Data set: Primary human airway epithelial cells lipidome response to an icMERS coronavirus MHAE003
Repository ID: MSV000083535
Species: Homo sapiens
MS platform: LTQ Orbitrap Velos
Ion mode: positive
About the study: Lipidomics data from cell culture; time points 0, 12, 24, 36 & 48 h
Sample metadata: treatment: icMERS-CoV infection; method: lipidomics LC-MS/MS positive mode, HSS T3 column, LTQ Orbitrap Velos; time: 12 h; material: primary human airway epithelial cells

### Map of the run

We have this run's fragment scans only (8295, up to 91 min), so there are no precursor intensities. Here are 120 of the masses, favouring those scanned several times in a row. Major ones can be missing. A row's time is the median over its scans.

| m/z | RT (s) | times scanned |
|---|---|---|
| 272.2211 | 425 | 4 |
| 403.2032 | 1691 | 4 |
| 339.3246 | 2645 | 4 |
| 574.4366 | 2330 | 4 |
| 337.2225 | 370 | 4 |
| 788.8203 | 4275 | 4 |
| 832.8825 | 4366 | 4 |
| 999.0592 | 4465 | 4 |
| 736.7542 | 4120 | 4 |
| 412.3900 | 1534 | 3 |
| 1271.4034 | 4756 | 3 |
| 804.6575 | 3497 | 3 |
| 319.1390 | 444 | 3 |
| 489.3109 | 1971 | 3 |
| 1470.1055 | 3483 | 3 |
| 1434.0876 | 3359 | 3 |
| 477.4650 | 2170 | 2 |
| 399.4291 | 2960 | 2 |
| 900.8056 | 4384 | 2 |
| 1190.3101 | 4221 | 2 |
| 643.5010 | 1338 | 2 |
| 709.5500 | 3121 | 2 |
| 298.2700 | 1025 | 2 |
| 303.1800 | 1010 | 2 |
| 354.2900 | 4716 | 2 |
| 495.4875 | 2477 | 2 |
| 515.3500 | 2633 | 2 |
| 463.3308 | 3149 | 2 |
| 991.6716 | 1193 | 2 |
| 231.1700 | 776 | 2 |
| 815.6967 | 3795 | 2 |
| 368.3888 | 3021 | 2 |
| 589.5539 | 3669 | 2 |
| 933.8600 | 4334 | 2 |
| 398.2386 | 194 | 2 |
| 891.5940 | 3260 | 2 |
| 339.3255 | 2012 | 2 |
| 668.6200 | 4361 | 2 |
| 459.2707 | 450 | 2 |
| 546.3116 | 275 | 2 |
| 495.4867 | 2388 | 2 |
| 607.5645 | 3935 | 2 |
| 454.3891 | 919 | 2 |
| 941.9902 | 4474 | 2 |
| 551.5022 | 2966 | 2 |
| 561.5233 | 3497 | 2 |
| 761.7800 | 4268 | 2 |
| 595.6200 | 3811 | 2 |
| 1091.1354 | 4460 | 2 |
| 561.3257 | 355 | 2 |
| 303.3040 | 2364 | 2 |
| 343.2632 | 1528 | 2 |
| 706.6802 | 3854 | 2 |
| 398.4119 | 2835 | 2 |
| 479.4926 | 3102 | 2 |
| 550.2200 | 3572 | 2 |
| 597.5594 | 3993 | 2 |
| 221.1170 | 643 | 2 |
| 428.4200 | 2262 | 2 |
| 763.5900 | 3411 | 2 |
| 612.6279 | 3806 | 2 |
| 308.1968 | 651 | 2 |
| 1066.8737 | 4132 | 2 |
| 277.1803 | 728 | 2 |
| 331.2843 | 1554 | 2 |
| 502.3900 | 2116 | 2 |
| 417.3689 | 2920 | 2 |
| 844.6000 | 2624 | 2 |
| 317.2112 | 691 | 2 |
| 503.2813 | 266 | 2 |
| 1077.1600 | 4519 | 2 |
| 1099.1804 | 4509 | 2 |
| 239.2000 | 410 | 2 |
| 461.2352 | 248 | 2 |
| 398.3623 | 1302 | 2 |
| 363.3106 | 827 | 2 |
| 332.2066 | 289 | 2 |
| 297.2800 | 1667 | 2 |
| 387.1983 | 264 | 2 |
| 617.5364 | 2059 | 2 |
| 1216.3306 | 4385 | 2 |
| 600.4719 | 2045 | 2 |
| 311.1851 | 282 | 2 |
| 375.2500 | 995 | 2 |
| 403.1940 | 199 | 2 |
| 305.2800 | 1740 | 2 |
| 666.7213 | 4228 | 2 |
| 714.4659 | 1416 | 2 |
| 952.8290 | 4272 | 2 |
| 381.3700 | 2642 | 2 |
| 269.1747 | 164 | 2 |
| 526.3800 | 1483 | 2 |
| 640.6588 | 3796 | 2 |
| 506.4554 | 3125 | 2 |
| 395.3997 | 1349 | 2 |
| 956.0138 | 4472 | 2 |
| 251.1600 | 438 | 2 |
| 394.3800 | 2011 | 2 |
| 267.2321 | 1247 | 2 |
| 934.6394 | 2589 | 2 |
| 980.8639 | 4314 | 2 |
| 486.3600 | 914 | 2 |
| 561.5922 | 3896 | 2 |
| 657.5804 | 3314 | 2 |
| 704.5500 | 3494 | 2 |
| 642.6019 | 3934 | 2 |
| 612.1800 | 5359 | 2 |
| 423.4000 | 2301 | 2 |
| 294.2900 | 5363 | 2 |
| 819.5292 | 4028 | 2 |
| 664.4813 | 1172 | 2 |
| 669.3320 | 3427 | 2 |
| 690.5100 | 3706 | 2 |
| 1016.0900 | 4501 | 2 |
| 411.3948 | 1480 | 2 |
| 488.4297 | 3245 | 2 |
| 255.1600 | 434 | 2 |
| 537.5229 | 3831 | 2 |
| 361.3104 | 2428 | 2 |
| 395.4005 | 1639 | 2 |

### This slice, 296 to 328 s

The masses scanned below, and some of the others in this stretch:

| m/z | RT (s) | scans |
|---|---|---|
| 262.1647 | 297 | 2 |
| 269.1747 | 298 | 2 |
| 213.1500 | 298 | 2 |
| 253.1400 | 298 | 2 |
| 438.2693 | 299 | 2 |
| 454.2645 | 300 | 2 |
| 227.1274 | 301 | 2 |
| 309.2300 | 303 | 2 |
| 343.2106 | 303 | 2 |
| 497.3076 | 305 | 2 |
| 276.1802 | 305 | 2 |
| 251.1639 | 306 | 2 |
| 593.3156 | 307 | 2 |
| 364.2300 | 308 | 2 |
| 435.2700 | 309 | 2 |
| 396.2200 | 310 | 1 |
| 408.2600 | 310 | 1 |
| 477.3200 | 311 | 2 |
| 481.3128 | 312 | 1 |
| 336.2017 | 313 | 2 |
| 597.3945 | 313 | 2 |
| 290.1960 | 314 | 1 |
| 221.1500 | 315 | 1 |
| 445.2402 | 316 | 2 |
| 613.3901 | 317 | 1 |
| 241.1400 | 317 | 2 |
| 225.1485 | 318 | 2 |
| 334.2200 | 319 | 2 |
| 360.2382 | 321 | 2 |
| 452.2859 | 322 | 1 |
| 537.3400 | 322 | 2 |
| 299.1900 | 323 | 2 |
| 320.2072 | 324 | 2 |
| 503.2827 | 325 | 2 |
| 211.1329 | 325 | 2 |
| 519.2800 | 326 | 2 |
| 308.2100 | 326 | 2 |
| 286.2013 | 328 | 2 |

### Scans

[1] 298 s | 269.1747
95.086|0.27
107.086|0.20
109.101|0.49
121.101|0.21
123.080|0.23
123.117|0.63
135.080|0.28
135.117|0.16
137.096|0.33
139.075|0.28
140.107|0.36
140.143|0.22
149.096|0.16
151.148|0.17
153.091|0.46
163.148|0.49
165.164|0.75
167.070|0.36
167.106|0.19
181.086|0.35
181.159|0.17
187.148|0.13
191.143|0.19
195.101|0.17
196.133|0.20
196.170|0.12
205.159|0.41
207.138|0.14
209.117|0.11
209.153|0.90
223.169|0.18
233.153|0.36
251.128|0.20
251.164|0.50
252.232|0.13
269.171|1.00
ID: Ion formula C15H25O4+; adduct and structure open. (p = 0.99).
Peak formulas, by exact mass: m/z 95.086 C7H11+; m/z 107.086 C8H11+; m/z 109.101 C8H13+; m/z 121.101 C9H13+; m/z 123.080 C8H11O+; m/z 123.117 C9H15+; m/z 135.080 C9H11O+; m/z 135.117 C10H15+; m/z 137.096 C9H13O+; m/z 139.075 C8H11O2+; m/z 149.096 C10H13O+; m/z 151.148 C11H19+; m/z 153.091 C9H13O2+; m/z 163.148 C12H19+; m/z 165.164 C12H21+; m/z 167.070 C9H11O3+; m/z 167.106 C10H15O2+; m/z 181.086 C10H13O3+ loss of C5H12O; m/z 181.159 C12H21O+ loss of C3H4O3; m/z 187.148 C14H19+; m/z 191.143 C13H19O+ loss of C2H6O3; m/z 195.101 C11H15O3+ loss of C4H10O; m/z 205.159 C14H21O+ loss of CH2O2 + H2O; m/z 207.138 C13H19O2+ loss of C2H6O2; m/z 209.117 C12H17O3+ loss of C3H8O; m/z 209.153 C13H21O2+ loss of C2H4O2; m/z 223.169 C14H23O2+ loss of CH2O2; m/z 233.153 C15H21O2+ loss of 2 H2O; m/z 251.164 C15H23O3+ loss of H2O

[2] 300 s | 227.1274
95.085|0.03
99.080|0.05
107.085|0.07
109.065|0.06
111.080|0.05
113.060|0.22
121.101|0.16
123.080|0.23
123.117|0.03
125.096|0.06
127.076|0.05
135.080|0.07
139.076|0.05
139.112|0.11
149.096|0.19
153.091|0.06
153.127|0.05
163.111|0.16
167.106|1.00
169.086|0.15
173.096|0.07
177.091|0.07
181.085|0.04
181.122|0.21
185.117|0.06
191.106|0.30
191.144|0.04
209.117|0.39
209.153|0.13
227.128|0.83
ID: Ion formula C12H19O4+; adduct and structure open. (p = 0.99).
Peak formulas, by exact mass: m/z 99.080 C6H11O+; m/z 107.085 C8H11+; m/z 109.065 C7H9O+; m/z 111.080 C7H11O+; m/z 113.060 C6H9O2+; m/z 121.101 C9H13+; m/z 123.080 C8H11O+; m/z 125.096 C8H13O+; m/z 127.076 C7H11O2+; m/z 135.080 C9H11O+ loss of C3H8O3; m/z 139.076 C8H11O2+ loss of C4H8O2; m/z 139.112 C9H15O+ loss of C3H4O3; m/z 149.096 C10H13O+ loss of C2H6O3; m/z 153.091 C9H13O2+ loss of C3H6O2; m/z 153.127 C10H17O+ loss of C2H2O3; m/z 163.111 C11H15O+ loss of CH2O2 + H2O; m/z 167.106 C10H15O2+ loss of C2H4O2; m/z 169.086 C9H13O3+ loss of C3H6O; m/z 173.096 C12H13O+ loss of 3 H2O; m/z 177.091 C11H13O2+; m/z 181.122 C11H17O2+ loss of CH2O2; m/z 185.117 C10H17O3+ loss of C2H2O; m/z 191.106 C12H15O2+ loss of 2 H2O; m/z 209.117 C12H17O3+ loss of H2O; m/z 227.128 precursor

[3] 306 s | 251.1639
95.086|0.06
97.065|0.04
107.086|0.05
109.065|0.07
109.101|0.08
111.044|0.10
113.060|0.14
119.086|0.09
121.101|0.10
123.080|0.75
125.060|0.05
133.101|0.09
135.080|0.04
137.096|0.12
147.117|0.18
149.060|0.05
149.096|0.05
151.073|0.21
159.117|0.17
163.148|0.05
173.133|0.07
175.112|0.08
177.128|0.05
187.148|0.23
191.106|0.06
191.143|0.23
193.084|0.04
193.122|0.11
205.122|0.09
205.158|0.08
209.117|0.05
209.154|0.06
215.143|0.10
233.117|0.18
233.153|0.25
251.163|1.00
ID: Ion formula C15H23O3+; adduct and structure open. (p = 1.00).
Peak formulas, by exact mass: m/z 95.086 C7H11+; m/z 97.065 C6H9O+; m/z 107.086 C8H11+; m/z 109.065 C7H9O+; m/z 109.101 C8H13+; m/z 111.044 C6H7O2+; m/z 113.060 C6H9O2+; m/z 119.086 C9H11+; m/z 121.101 C9H13+; m/z 123.080 C8H11O+; m/z 125.060 C7H9O2+; m/z 133.101 C10H13+; m/z 135.080 C9H11O+; m/z 137.096 C9H13O+; m/z 147.117 C11H15+; m/z 149.060 C9H9O2+; m/z 149.096 C10H13O+; m/z 159.117 C12H15+ loss of C3H8O3; m/z 163.148 C12H19+ loss of C3H4O3; m/z 173.133 C13H17+ loss of C2H6O3; m/z 175.112 C12H15O+ loss of C3H8O2; m/z 177.128 C12H17O+ loss of C3H6O2; m/z 187.148 C14H19+ loss of CH2O2 + H2O; m/z 191.106 C12H15O2+ loss of C3H8O; m/z 191.143 C13H19O+ loss of C2H4O2; m/z 193.122 C12H17O2+ loss of C3H6O; m/z 205.122 C13H17O2+ loss of C2H6O; m/z 205.158 C14H21O+ loss of CH2O2; m/z 209.117 C12H17O3+ loss of C3H6; m/z 209.154 C13H21O2+ loss of C2H2O; m/z 215.143 C15H19O+ loss of 2 H2O; m/z 233.153 C15H21O2+ loss of H2O; m/z 251.163 precursor

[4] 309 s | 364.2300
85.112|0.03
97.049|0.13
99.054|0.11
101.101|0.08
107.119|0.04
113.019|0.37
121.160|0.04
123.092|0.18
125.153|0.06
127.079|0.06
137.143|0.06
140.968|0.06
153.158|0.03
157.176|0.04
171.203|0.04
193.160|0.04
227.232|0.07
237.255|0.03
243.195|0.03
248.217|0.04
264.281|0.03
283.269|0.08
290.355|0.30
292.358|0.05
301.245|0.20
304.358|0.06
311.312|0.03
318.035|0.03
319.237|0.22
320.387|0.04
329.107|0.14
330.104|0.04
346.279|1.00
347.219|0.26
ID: Ion formula C17H34NO7+; adduct and structure open. This scan alone may not settle the call. Some main peaks are unassigned, so the spectrum may be mixed.

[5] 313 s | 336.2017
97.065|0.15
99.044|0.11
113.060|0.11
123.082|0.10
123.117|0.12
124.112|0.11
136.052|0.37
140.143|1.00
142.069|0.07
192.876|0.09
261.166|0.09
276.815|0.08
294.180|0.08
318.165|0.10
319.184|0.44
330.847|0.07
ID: Ion formula probably C15H30NO7+. This spectrum alone may not be enough to confirm it. (p = 0.72).
Peak formulas, by exact mass: m/z 97.065 C6H9O+; m/z 99.044 C5H7O2+; m/z 113.060 C6H9O2+; m/z 123.117 C9H15+; m/z 136.052 C8H8O2+•

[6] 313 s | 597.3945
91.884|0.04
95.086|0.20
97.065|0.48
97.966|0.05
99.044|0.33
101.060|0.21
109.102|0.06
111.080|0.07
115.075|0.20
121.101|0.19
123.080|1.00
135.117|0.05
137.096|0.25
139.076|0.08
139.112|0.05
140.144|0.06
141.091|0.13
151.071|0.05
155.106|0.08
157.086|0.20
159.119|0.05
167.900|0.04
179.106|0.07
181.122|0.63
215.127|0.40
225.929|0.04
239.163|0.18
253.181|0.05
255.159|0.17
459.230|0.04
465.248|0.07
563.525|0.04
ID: Candidate ion formulas, none certain: C40H53O4+, score 0.23. Small ions: 140.144 C9H18N+, 135.117 C10H15+, 121.101 C9H13+, 109.102 C8H13+, 95.086 C7H11+.

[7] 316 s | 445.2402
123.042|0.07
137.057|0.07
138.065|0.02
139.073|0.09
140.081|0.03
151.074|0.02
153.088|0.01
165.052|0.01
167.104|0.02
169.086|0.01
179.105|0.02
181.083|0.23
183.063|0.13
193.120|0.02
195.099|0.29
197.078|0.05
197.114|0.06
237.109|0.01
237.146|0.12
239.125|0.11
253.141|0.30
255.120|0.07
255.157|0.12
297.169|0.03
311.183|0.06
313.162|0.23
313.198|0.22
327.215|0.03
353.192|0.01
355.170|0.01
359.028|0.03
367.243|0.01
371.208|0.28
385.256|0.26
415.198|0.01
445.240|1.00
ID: Ion formula probably C20H38NaO9+. (p = 0.69).
Peak formulas, by exact mass: m/z 123.042 C5H8NaO2+; m/z 137.057 C6H10NaO2+; m/z 139.073 C6H12NaO2+; m/z 151.074 C7H12NaO2+; m/z 167.104 C8H16NaO2+; m/z 179.105 C9H16NaO2+; m/z 181.083 C8H14NaO3+; m/z 183.063 C7H12NaO4+; m/z 193.120 C10H18NaO2+; m/z 195.099 C9H16NaO3+; m/z 197.078 C8H14NaO4+; m/z 197.114 C9H18NaO3+; m/z 237.146 C12H22NaO3+; m/z 239.125 C11H20NaO4+; m/z 253.141 C12H22NaO4+; m/z 255.120 C11H20NaO5+; m/z 255.157 C12H24NaO4+; m/z 297.169 C14H26NaO5+; m/z 311.183 C15H28NaO5+; m/z 313.162 C14H26NaO6+; m/z 313.198 C15H30NaO5+; m/z 353.192 C17H30NaO6+ loss of C3H8O3; m/z 371.208 C19H31O7+; m/z 445.240 precursor

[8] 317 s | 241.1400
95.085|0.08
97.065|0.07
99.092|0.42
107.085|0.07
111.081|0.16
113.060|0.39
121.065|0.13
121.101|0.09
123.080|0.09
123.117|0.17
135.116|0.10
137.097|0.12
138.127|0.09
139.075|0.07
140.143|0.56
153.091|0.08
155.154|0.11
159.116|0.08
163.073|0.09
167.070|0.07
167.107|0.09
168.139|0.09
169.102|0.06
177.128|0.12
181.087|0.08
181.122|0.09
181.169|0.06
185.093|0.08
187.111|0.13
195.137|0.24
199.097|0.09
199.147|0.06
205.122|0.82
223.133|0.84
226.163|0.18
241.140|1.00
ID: Small ions: 138.127 C9H16N+.

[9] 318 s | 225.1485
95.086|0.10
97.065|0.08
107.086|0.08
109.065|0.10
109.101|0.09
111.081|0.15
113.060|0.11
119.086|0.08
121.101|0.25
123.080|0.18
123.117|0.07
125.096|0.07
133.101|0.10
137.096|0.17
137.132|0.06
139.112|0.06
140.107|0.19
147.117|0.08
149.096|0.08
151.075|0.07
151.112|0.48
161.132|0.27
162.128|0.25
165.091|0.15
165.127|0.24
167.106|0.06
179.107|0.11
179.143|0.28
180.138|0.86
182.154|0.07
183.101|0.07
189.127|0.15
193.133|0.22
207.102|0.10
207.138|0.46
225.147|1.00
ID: Mass differences fit H2O to 207.138, CH2O2 to 179.143, C2H4O2 to 165.127, CH2O2 + H2O to 161.132. Small ions: 162.128 C11H16N+, 161.132 C12H17+, 147.117 C11H15+, 137.132 C10H17+, 133.101 C10H13+, 123.117 C9H15+, 121.101 C9H13+, 119.086 C9H11+, 109.101 C8H13+, 107.086 C8H11+, 95.086 C7H11+.

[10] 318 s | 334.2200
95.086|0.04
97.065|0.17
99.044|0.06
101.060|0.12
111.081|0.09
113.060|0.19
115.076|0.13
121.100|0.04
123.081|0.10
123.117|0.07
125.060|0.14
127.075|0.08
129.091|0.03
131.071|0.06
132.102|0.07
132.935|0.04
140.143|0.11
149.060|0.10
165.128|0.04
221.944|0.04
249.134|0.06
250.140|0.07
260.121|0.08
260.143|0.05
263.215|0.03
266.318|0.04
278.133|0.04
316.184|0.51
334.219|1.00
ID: Small ions: 140.143 C9H18N+, 131.071 C6H11O3+, 129.091 C7H13O2+, 123.117 C9H15+, 123.081 C8H11O+, 121.100 C9H13+, 101.060 C5H9O2+, 95.086 C7H11+.

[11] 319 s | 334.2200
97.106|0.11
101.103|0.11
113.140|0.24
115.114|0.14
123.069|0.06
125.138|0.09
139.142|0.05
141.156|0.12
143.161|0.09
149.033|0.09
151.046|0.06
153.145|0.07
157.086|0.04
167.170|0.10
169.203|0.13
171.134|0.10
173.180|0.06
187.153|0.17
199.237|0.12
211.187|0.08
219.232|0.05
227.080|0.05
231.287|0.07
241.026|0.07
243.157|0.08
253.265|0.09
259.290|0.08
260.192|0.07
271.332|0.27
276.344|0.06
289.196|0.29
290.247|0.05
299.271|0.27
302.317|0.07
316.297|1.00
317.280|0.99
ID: Ion formula probably C16H32NO6+. This scan alone may not settle the call. Some main peaks are unassigned, so the spectrum may be mixed.

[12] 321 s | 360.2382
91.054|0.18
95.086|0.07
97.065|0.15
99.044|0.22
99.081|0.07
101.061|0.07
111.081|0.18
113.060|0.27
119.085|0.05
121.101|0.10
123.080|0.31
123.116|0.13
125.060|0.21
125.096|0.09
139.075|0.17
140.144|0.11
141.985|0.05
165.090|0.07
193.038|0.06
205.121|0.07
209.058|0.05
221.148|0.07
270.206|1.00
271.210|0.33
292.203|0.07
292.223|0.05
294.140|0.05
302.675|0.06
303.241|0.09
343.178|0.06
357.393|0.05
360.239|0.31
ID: Small ions: 140.144 C9H18N+, 123.116 C9H15+, 121.101 C9H13+, 119.085 C9H11+, 95.086 C7H11+, 91.054 C7H7+. Commonly read as 91.054 (benzyl or tropylium), though other structures fit.

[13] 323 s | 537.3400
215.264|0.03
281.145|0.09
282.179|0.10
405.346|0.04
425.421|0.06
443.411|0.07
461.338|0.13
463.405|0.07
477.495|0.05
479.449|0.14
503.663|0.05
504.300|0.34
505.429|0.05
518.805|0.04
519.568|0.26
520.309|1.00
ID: Likely siloxane background ion. This scan alone may not settle the call. (p = 0.93)

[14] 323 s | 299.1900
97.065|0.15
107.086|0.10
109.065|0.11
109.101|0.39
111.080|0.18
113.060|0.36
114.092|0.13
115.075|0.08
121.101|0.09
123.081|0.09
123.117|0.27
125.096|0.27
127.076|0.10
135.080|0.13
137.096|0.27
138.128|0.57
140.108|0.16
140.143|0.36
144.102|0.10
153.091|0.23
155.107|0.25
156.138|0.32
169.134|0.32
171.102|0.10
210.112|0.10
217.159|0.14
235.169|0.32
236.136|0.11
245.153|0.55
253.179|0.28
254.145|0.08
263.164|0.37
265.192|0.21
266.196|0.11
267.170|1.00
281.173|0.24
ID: Small ions: 140.143 C9H18N+, 140.108 C8H14NO+, 138.128 C9H16N+, 123.117 C9H15+, 121.101 C9H13+, 109.101 C8H13+, 107.086 C8H11+.

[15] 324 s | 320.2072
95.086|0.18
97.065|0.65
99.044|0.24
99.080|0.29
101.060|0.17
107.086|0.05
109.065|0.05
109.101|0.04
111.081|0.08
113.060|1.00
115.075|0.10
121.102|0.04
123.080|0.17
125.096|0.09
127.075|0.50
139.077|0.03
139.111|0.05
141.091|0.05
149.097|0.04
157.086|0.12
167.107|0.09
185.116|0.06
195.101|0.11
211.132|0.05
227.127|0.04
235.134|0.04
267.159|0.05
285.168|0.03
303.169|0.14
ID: Ion C15H30NO6+, likely [M+NH4]+ of C15H26O6; structure open. (p = 0.95).
Chance of each structure for C15H26O6 [M+NH4]+: CC1(C)OCC(C2OC(C)(C)OC2C2COC(C)(C)O2)O1 (0.12); not listed (0.88)
Peak formulas, by exact mass: m/z 95.086 C7H11+; m/z 97.065 C6H9O+; m/z 99.044 C5H7O2+; m/z 99.080 C6H11O+; m/z 101.060 C5H9O2+; m/z 107.086 C8H11+; m/z 109.065 C7H9O+; m/z 109.101 C8H13+; m/z 111.081 C7H11O+; m/z 113.060 C6H9O2+; m/z 115.075 C6H11O2+; m/z 123.080 C8H11O+; m/z 125.096 C8H13O+; m/z 127.075 C7H11O2+; m/z 139.111 C9H15O+; m/z 141.091 C8H13O2+; m/z 157.086 C8H13O3+; m/z 167.107 C10H15O2+; m/z 211.132 C12H19O3+; m/z 227.127 C12H19O4+; m/z 235.134 C14H19O3+; m/z 267.159 C15H23O4+ loss of 2 H2O + NH3

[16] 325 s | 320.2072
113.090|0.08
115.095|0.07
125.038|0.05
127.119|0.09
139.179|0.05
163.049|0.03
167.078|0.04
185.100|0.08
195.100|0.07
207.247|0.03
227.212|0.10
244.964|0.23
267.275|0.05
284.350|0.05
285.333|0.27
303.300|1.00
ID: Ion formula C15H30NO6+; adduct and structure open. This scan alone may not settle the call. Some main peaks are unassigned, so the spectrum may be mixed.

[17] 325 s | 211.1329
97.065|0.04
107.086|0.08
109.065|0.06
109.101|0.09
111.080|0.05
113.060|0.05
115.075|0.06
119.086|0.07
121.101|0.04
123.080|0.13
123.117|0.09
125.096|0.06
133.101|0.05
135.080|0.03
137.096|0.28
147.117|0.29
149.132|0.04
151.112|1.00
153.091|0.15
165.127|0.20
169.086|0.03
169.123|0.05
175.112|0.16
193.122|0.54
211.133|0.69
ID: Ion C12H19O3+, likely [M+H]+ of C12H18O3; structure open. (p = 0.84).
Peak formulas, by exact mass: m/z 107.086 C8H11+; m/z 109.065 C7H9O+; m/z 109.101 C8H13+; m/z 111.080 C7H11O+; m/z 113.060 C6H9O2+ loss of C6H10O; m/z 115.075 C6H11O2+ loss of C6H8O; m/z 119.086 C9H11+ loss of C3H8O3; m/z 123.080 C8H11O+ loss of C4H8O2; m/z 123.117 C9H15+ loss of C3H4O3; m/z 125.096 C8H13O+ loss of C4H6O2; m/z 133.101 C10H13+ loss of C2H6O3; m/z 137.096 C9H13O+ loss of C3H6O2; m/z 147.117 C11H15+ loss of CH2O2 + H2O; m/z 149.132 C11H17+ loss of CH2O3; m/z 151.112 C10H15O+ loss of C2H4O2; m/z 153.091 C9H13O2+ loss of C3H6O; m/z 165.127 C11H17O+ loss of CH2O2; m/z 169.123 C10H17O2+ loss of C2H2O; m/z 175.112 C12H15O+ loss of 2 H2O; m/z 193.122 C12H17O2+ loss of H2O; m/z 211.133 precursor

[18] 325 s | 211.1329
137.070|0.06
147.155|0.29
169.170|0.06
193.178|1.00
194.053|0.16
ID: Ion formula C12H19O3+; adduct and structure open. This scan alone may not settle the call. Some main peaks are unassigned, so the spectrum may be mixed.

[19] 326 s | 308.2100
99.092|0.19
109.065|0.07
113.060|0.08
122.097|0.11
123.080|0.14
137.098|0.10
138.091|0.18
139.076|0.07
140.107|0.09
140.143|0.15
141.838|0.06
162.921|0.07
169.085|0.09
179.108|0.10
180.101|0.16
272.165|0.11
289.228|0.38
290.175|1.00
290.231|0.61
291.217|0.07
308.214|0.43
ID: Small ions: 140.143 C9H18N+, 122.097 C8H12N+, 99.092 C5H11N2+.

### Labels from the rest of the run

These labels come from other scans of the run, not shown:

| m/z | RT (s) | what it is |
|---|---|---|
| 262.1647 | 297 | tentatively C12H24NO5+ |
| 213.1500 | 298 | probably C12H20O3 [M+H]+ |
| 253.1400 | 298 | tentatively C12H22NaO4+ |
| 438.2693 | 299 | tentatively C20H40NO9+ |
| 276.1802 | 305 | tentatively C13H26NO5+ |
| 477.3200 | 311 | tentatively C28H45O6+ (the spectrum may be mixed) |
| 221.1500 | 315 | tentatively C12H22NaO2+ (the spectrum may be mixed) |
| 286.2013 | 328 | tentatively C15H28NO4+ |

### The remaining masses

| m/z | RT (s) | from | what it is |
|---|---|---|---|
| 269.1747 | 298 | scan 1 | C15H25O4+ |
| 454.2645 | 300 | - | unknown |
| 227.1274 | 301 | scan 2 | C12H19O4+ |
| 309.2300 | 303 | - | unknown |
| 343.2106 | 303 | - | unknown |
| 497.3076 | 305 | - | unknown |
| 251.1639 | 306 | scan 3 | C15H23O3+ |
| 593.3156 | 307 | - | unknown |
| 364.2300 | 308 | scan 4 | probably C17H34NO7+ (the spectrum may be mixed) |
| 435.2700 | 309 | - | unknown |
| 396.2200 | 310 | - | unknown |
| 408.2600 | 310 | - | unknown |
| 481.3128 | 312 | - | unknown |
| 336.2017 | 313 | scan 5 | tentatively C15H30NO7+ |
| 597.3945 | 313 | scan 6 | unknown |
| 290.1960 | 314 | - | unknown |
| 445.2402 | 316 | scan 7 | tentatively C20H38NaO9+ |
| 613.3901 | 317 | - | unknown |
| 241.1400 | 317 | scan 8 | unknown |
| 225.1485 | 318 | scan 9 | unknown |
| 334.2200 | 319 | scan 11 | tentatively C16H32NO6+ (the spectrum may be mixed) |
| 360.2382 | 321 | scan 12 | unknown |
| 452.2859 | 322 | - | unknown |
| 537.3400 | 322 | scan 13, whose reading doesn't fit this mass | unknown |
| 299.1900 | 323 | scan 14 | unknown |
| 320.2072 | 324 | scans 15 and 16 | probably C15H26O6 [M+NH4]+ |
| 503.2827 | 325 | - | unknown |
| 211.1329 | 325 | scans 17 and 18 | probably C12H18O3 [M+H]+ |
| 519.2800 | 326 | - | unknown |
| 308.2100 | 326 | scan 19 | unknown |